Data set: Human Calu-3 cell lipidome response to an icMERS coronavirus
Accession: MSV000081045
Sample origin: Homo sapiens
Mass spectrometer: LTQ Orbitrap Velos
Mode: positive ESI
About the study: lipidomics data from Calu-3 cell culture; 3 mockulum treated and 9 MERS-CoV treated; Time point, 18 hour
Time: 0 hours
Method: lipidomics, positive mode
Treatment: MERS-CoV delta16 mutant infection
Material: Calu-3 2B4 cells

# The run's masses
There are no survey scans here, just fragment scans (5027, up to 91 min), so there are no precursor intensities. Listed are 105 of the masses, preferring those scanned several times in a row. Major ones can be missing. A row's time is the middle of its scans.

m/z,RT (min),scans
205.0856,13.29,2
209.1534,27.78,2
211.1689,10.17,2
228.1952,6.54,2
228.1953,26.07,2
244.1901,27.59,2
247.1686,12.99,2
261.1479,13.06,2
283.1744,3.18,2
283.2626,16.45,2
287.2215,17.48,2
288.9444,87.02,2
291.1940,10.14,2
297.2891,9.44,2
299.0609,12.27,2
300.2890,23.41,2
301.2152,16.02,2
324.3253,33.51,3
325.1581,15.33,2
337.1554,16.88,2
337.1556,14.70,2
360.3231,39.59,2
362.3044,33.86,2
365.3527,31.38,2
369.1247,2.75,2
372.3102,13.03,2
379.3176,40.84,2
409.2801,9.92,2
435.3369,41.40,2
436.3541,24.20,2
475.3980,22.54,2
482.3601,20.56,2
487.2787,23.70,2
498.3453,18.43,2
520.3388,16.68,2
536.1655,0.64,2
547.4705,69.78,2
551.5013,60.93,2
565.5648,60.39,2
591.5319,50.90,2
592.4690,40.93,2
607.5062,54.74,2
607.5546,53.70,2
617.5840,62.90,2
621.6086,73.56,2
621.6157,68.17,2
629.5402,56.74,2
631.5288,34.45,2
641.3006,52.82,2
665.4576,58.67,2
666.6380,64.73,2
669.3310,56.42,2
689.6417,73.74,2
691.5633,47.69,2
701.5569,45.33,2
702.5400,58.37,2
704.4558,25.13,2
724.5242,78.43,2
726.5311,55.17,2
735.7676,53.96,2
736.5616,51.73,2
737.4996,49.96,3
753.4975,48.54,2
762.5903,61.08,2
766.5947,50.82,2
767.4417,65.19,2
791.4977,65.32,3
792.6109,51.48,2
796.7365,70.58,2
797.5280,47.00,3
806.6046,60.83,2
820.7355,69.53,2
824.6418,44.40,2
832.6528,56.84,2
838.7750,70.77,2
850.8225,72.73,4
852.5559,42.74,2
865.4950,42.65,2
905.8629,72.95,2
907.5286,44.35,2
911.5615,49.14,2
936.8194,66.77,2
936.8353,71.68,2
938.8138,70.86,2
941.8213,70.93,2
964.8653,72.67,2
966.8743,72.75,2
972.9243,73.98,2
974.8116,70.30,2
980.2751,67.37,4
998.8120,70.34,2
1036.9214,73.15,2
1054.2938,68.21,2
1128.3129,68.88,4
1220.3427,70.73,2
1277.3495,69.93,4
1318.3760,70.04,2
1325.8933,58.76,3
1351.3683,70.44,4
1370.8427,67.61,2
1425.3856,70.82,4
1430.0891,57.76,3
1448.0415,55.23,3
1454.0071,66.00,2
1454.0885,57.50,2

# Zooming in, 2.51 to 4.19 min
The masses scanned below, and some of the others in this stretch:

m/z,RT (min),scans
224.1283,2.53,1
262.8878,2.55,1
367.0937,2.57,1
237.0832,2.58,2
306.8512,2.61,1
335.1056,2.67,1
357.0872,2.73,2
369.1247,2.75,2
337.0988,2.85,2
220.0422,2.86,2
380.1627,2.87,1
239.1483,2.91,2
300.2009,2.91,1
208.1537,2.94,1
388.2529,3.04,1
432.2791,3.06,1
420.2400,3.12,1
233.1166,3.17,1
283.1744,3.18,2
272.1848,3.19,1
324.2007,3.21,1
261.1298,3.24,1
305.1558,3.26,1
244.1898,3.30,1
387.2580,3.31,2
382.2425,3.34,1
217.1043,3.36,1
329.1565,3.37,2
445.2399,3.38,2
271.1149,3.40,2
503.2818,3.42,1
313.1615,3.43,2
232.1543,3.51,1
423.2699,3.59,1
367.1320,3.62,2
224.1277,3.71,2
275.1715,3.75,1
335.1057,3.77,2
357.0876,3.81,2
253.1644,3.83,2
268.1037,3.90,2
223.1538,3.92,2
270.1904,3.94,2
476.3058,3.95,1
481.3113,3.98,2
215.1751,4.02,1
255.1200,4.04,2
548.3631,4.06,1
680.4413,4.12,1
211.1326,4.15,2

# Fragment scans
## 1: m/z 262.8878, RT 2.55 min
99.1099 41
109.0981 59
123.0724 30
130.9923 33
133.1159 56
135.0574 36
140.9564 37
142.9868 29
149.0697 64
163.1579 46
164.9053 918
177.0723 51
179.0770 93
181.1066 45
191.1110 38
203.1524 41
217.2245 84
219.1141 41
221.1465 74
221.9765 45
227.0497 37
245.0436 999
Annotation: Reads as inorganic or metal-containing ion. A better scan would help confirm this.

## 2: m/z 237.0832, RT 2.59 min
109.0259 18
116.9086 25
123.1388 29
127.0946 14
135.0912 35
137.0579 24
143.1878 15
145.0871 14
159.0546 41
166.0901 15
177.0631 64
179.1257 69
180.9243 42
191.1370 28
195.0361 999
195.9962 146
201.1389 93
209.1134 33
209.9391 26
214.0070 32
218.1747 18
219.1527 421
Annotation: Reads as inorganic or metal-containing ion. A better scan would help confirm this.

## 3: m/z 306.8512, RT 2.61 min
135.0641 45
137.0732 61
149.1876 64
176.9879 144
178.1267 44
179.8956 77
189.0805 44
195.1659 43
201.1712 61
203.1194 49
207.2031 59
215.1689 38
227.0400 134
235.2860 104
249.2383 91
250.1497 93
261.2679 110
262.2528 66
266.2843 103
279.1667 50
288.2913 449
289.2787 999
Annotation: Reads as inorganic or metal-containing ion. A better scan would help confirm this.

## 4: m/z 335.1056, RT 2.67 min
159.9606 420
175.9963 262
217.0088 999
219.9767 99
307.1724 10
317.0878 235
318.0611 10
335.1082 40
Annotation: The ion is C16H19N2O4S+. A better scan would help confirm this.

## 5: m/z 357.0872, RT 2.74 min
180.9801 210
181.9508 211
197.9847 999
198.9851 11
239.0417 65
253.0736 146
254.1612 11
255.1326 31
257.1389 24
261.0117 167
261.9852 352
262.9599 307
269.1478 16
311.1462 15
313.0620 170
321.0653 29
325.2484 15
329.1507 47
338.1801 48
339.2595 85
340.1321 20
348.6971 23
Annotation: [M+Na]+ of C16H18N2O4S; probably Penicillin G, CC1(C)SC2C(NC(=O)Cc3ccccc3)C(=O)N2C1C(=O)O or a near isomer. Likely class: Peptidomimetics. A better scan would help confirm this.
Peak assignments:
- 313.0620: C14H14N2NaO3S+ loss of C2H4O
- 239.0417: C11H8N2NaO3+
- 197.9847: C7H4NO4S+
- 180.9801: C5H4NNaO3S+•

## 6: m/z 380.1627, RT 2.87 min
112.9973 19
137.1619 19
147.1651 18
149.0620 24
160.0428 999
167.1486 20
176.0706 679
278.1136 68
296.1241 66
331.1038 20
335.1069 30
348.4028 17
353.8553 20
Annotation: Best ion formula, uncertain: C18H26N3O4S+. A better scan would help confirm this.
Peak assignments:
- 278.1136: C13H16N3O4+
- 176.0706: C10H10NO2+
- 160.0428: C6H10NO2S+

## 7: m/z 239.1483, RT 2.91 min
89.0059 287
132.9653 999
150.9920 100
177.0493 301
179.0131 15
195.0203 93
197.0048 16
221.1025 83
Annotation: The ion is C10H23O6+. A better scan would help confirm this. Some main peaks are unassigned, so the spectrum may be mixed.

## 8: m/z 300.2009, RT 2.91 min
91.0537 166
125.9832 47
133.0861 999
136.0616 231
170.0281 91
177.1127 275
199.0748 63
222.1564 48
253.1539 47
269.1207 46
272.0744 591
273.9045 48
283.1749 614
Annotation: [M+NH4]+ of C12H26O7: Hexaethylene glycol, OCCOCCOCCOCCOCCOCCO. Likely class: Organooxygen compounds. A better scan would help confirm this.
Chance of each structure for C12H26O7 [M+NH4]+:
- 90% Hexaethylene glycol, OCCOCCOCCOCCOCCOCCO
- 10% something else
Peak assignments:
- 283.1749: C12H27O7+ loss of NH3
- 133.0861: C6H13O3+ (piece *CCOCCOCCO)
- 91.0537: C7H7+

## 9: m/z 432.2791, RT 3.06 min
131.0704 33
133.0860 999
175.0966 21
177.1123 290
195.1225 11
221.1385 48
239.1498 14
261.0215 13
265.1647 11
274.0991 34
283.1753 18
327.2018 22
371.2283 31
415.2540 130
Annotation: [M+NH4]+ of C18H38O10; best candidate, uncertain: Nonaethylene glycol, OCCOCCOCCOCCOCCOCCOCCOCCOCCO. Likely class: Organooxygen compounds.
Chance of each structure for C18H38O10 [M+NH4]+:
- 59% Nonaethylene glycol, OCCOCCOCCOCCOCCOCCOCCOCCOCCO
- 41% something else
Peak assignments:
- 415.2540: C18H39O10+ loss of NH3
- 221.1385: C10H21O5+
- 177.1123: C8H17O4+
- 133.0860: C6H13O3+

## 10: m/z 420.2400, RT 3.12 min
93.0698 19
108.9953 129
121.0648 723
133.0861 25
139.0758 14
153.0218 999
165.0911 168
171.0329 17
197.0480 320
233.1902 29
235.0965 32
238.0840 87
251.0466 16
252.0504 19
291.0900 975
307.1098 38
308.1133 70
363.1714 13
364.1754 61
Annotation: Tentatively entsufon, CC(C)(C)CC(C)(C)c1ccc(OCCOCCOCCS(=O)(=O)O)cc1 or a related isomer (C20H34O6S, [M+NH4]+). Likely class: Benzene and substituted derivatives.
Chance of each structure for C20H34O6S [M+NH4]+:
- 48% entsufon, CC(C)(C)CC(C)(C)c1ccc(OCCOCCOCCS(=O)(=O)O)cc1
- 52% something else
Peak assignments:
- 291.0900: C12H19O6S+
- 197.0480: C6H13O5S+
- 165.0911: C10H13O2+
- 153.0218: C4H9O4S+
- 121.0648: C8H9O+
- 108.9953: C2H5O3S+

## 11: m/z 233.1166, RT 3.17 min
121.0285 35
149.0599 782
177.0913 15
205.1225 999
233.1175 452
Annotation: Tentatively 5-(4-ethoxyphenyl)-3-methyl-5-oxopentanoic acid, CCOc1ccc(C(=O)CC(C)CC(=O)O)cc1 or a related isomer (C14H18O4, [M+H-H2O]+). Likely class: Organooxygen compounds.
Chance of each structure for C14H18O4 [M+H-H2O]+:
- 29% 5-(4-ethoxyphenyl)-3-methyl-5-oxopentanoic acid, CCOc1ccc(C(=O)CC(C)CC(=O)O)cc1
- 71% something else
Peak assignments:
- 233.1175: C14H17O3+ (precursor)
- 205.1225: C13H17O2+ loss of CO
- 149.0599: C9H9O2+ loss of C5H8O

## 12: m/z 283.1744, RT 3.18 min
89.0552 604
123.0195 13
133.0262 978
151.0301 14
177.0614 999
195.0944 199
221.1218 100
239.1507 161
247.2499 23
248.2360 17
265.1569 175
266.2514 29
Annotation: Best ion formula, uncertain: C12H27O7+. Some main peaks are unassigned, so the spectrum may be mixed.

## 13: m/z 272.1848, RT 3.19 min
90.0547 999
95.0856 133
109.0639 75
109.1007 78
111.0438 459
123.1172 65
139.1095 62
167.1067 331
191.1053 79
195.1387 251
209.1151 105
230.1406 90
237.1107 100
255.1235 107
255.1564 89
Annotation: Best ion formula, uncertain: C14H26NO4+.
Peak assignments:
- 195.1387: C12H19O2+ loss of C2H7NO2
- 167.1067: C10H15O2+
- 123.1172: C9H15+
- 111.0438: C6H7O2+
- 109.1007: C8H13+
- 109.0639: C7H9O+
- 95.0856: C7H11+
- 90.0547: C3H8NO2+

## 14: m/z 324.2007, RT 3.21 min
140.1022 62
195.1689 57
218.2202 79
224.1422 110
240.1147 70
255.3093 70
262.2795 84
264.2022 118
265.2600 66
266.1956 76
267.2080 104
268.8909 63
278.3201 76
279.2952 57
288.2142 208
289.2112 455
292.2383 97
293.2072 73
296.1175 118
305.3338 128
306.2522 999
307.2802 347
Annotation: Best ion formula, uncertain: C14H30NO7+. This ion alone may not settle the call. Some main peaks are unassigned, so the spectrum may be mixed.

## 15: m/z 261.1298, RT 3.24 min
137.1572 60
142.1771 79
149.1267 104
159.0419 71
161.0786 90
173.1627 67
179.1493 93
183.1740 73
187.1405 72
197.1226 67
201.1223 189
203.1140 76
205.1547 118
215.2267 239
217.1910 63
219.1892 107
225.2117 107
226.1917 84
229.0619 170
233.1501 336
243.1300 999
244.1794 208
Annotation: Best ion formula, uncertain: C10H22NaO6+. This ion alone may not settle the call. Some main peaks are unassigned, so the spectrum may be mixed.

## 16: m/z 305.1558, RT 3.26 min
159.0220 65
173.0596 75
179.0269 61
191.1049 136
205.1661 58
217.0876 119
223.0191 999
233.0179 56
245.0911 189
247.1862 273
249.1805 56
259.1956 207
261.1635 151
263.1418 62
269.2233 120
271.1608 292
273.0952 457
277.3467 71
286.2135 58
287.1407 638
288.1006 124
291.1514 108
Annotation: Best ion formula, uncertain: C12H26NaO7+. This ion alone may not settle the call.

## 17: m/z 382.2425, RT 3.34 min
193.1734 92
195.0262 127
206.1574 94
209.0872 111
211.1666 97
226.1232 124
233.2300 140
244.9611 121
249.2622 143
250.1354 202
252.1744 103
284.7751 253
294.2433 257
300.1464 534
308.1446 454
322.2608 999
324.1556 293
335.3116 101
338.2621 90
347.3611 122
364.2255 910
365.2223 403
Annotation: Best ion formula, uncertain: C17H36NO8+. This ion alone may not settle the call. Some main peaks are unassigned, so the spectrum may be mixed.

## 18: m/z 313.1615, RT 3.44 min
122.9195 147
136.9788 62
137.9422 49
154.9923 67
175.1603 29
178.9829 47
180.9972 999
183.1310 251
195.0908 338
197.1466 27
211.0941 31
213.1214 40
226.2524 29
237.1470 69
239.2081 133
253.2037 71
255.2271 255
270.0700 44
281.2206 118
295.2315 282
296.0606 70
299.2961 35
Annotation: Best ion formula, uncertain: C14H26NaO6+. A better scan would help confirm this. Some main peaks are unassigned, so the spectrum may be mixed.

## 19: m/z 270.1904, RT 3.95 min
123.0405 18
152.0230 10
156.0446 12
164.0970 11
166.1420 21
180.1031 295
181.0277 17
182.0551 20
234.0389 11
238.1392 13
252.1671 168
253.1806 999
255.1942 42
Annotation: Best ion formula, uncertain: C11H28NO6+. This ion alone may not settle the call. Some main peaks are unassigned, so the spectrum may be mixed.

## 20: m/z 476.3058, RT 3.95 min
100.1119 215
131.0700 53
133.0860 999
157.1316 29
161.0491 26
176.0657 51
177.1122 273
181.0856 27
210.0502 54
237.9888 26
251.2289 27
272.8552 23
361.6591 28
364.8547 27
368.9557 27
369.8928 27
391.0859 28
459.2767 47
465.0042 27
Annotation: Best ion formula, uncertain: C20H46NO11+.
Peak assignments:
- 177.1122: C8H17O4+
- 133.0860: C6H13O3+
- 131.0700: C6H11O3+

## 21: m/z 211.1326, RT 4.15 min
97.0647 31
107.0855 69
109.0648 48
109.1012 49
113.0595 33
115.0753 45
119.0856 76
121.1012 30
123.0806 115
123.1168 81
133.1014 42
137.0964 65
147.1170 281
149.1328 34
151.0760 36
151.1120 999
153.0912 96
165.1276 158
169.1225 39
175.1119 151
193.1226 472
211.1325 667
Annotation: Likely formula C12H18O3 ([M+H]+, ion C12H19O3+).
Peak assignments:
- 211.1325: C12H19O3+ (precursor)
- 193.1226: C12H17O2+ loss of H2O
- 175.1119: C12H15O+ loss of 2 H2O
- 165.1276: C11H17O+ loss of CH2O2
- 153.0912: C9H13O2+ loss of C3H6O
- 151.1120: C10H15O+ loss of C2H4O2
- 147.1170: C11H15+ loss of CH2O2 + H2O
- 137.0964: C9H13O+ loss of C3H6O2
- 133.1014: C10H13+ loss of C2H6O3
- 123.1168: C9H15+ loss of C3H4O3
- 123.0806: C8H11O+ loss of C4H8O2
- 119.0856: C9H11+ loss of C3H8O3
- 115.0753: C6H11O2+ loss of C6H8O
- 109.1012: C8H13+
- 109.0648: C7H9O+
- 107.0855: C8H11+

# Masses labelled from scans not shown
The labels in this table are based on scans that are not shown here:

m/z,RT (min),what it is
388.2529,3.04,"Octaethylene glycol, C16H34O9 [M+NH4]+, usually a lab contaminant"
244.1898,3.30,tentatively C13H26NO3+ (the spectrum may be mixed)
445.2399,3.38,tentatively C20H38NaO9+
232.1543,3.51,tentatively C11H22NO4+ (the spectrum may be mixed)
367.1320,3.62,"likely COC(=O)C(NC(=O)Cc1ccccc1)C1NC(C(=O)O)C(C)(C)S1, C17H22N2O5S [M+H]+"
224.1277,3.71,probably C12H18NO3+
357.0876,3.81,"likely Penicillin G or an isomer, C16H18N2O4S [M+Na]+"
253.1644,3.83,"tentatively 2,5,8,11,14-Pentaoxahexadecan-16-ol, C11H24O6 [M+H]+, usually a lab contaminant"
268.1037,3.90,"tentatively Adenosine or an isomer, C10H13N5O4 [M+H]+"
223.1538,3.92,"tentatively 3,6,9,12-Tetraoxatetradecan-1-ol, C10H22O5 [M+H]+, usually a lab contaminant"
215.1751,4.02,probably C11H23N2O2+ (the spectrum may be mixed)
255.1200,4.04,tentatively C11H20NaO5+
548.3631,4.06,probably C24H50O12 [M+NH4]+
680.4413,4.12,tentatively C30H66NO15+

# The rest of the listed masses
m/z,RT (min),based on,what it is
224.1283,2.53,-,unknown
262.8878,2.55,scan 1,probably an inorganic or metal-containing ion
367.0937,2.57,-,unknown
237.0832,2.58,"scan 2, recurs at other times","probably an inorganic or metal-containing ion (perhaps background, or a peak's tail)"
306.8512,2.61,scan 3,probably an inorganic or metal-containing ion
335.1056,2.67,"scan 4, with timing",probably [M+H]+ of the molecule that gives 357.0872 (likely Penicillin G or an isomer)
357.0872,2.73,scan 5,"likely Penicillin G or an isomer, C16H18N2O4S [M+Na]+"
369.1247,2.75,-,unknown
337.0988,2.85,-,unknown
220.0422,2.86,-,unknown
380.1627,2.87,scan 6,tentatively C18H26N3O4S+
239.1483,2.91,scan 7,probably C10H23O6+ (the spectrum may be mixed)
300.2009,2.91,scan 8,"likely Hexaethylene glycol, C12H26O7 [M+NH4]+, usually a lab contaminant"
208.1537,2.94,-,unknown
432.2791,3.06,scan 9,"tentatively Nonaethylene glycol, C18H38O10 [M+NH4]+, usually a lab contaminant"
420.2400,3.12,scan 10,"tentatively entsufon or an isomer, C20H34O6S [M+NH4]+, usually a lab contaminant"
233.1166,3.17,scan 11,"tentatively 5-(4-ethoxyphenyl)-3-methyl-5-oxopentanoic acid or an isomer, C14H18O4 [M+H-H2O]+"
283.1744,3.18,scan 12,tentatively C12H27O7+ (the spectrum may be mixed)
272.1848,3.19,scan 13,tentatively C14H26NO4+
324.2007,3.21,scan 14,tentatively C14H30NO7+ (the spectrum may be mixed)
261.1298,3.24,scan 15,tentatively C10H22NaO6+ (the spectrum may be mixed)
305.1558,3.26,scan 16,tentatively C12H26NaO7+
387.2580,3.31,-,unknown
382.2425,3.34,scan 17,tentatively C17H36NO8+ (the spectrum may be mixed)
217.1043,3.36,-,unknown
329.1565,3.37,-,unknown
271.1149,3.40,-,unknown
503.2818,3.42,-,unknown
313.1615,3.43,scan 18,tentatively C14H26NaO6+ (the spectrum may be mixed)
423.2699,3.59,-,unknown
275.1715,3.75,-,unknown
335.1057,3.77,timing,probably [M+H]+ of the molecule that gives 357.0876 (likely Penicillin G or an isomer)
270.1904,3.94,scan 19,tentatively C11H28NO6+ (the spectrum may be mixed)
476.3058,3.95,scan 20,tentatively C20H46NO11+
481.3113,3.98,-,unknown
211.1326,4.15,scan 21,probably C12H18O3 [M+H]+

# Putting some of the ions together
- At 2.73 min, 2 masses probably come from one molecule, likely Penicillin G or an isomer (C16H18N2O4S): 357.0872 [M+Na]+ and 335.1056 [M+H]+.
- At 3.81 min, 2 masses probably come from one molecule, likely Penicillin G or an isomer (C16H18N2O4S): 357.0876 [M+Na]+ and 335.1057 [M+H]+.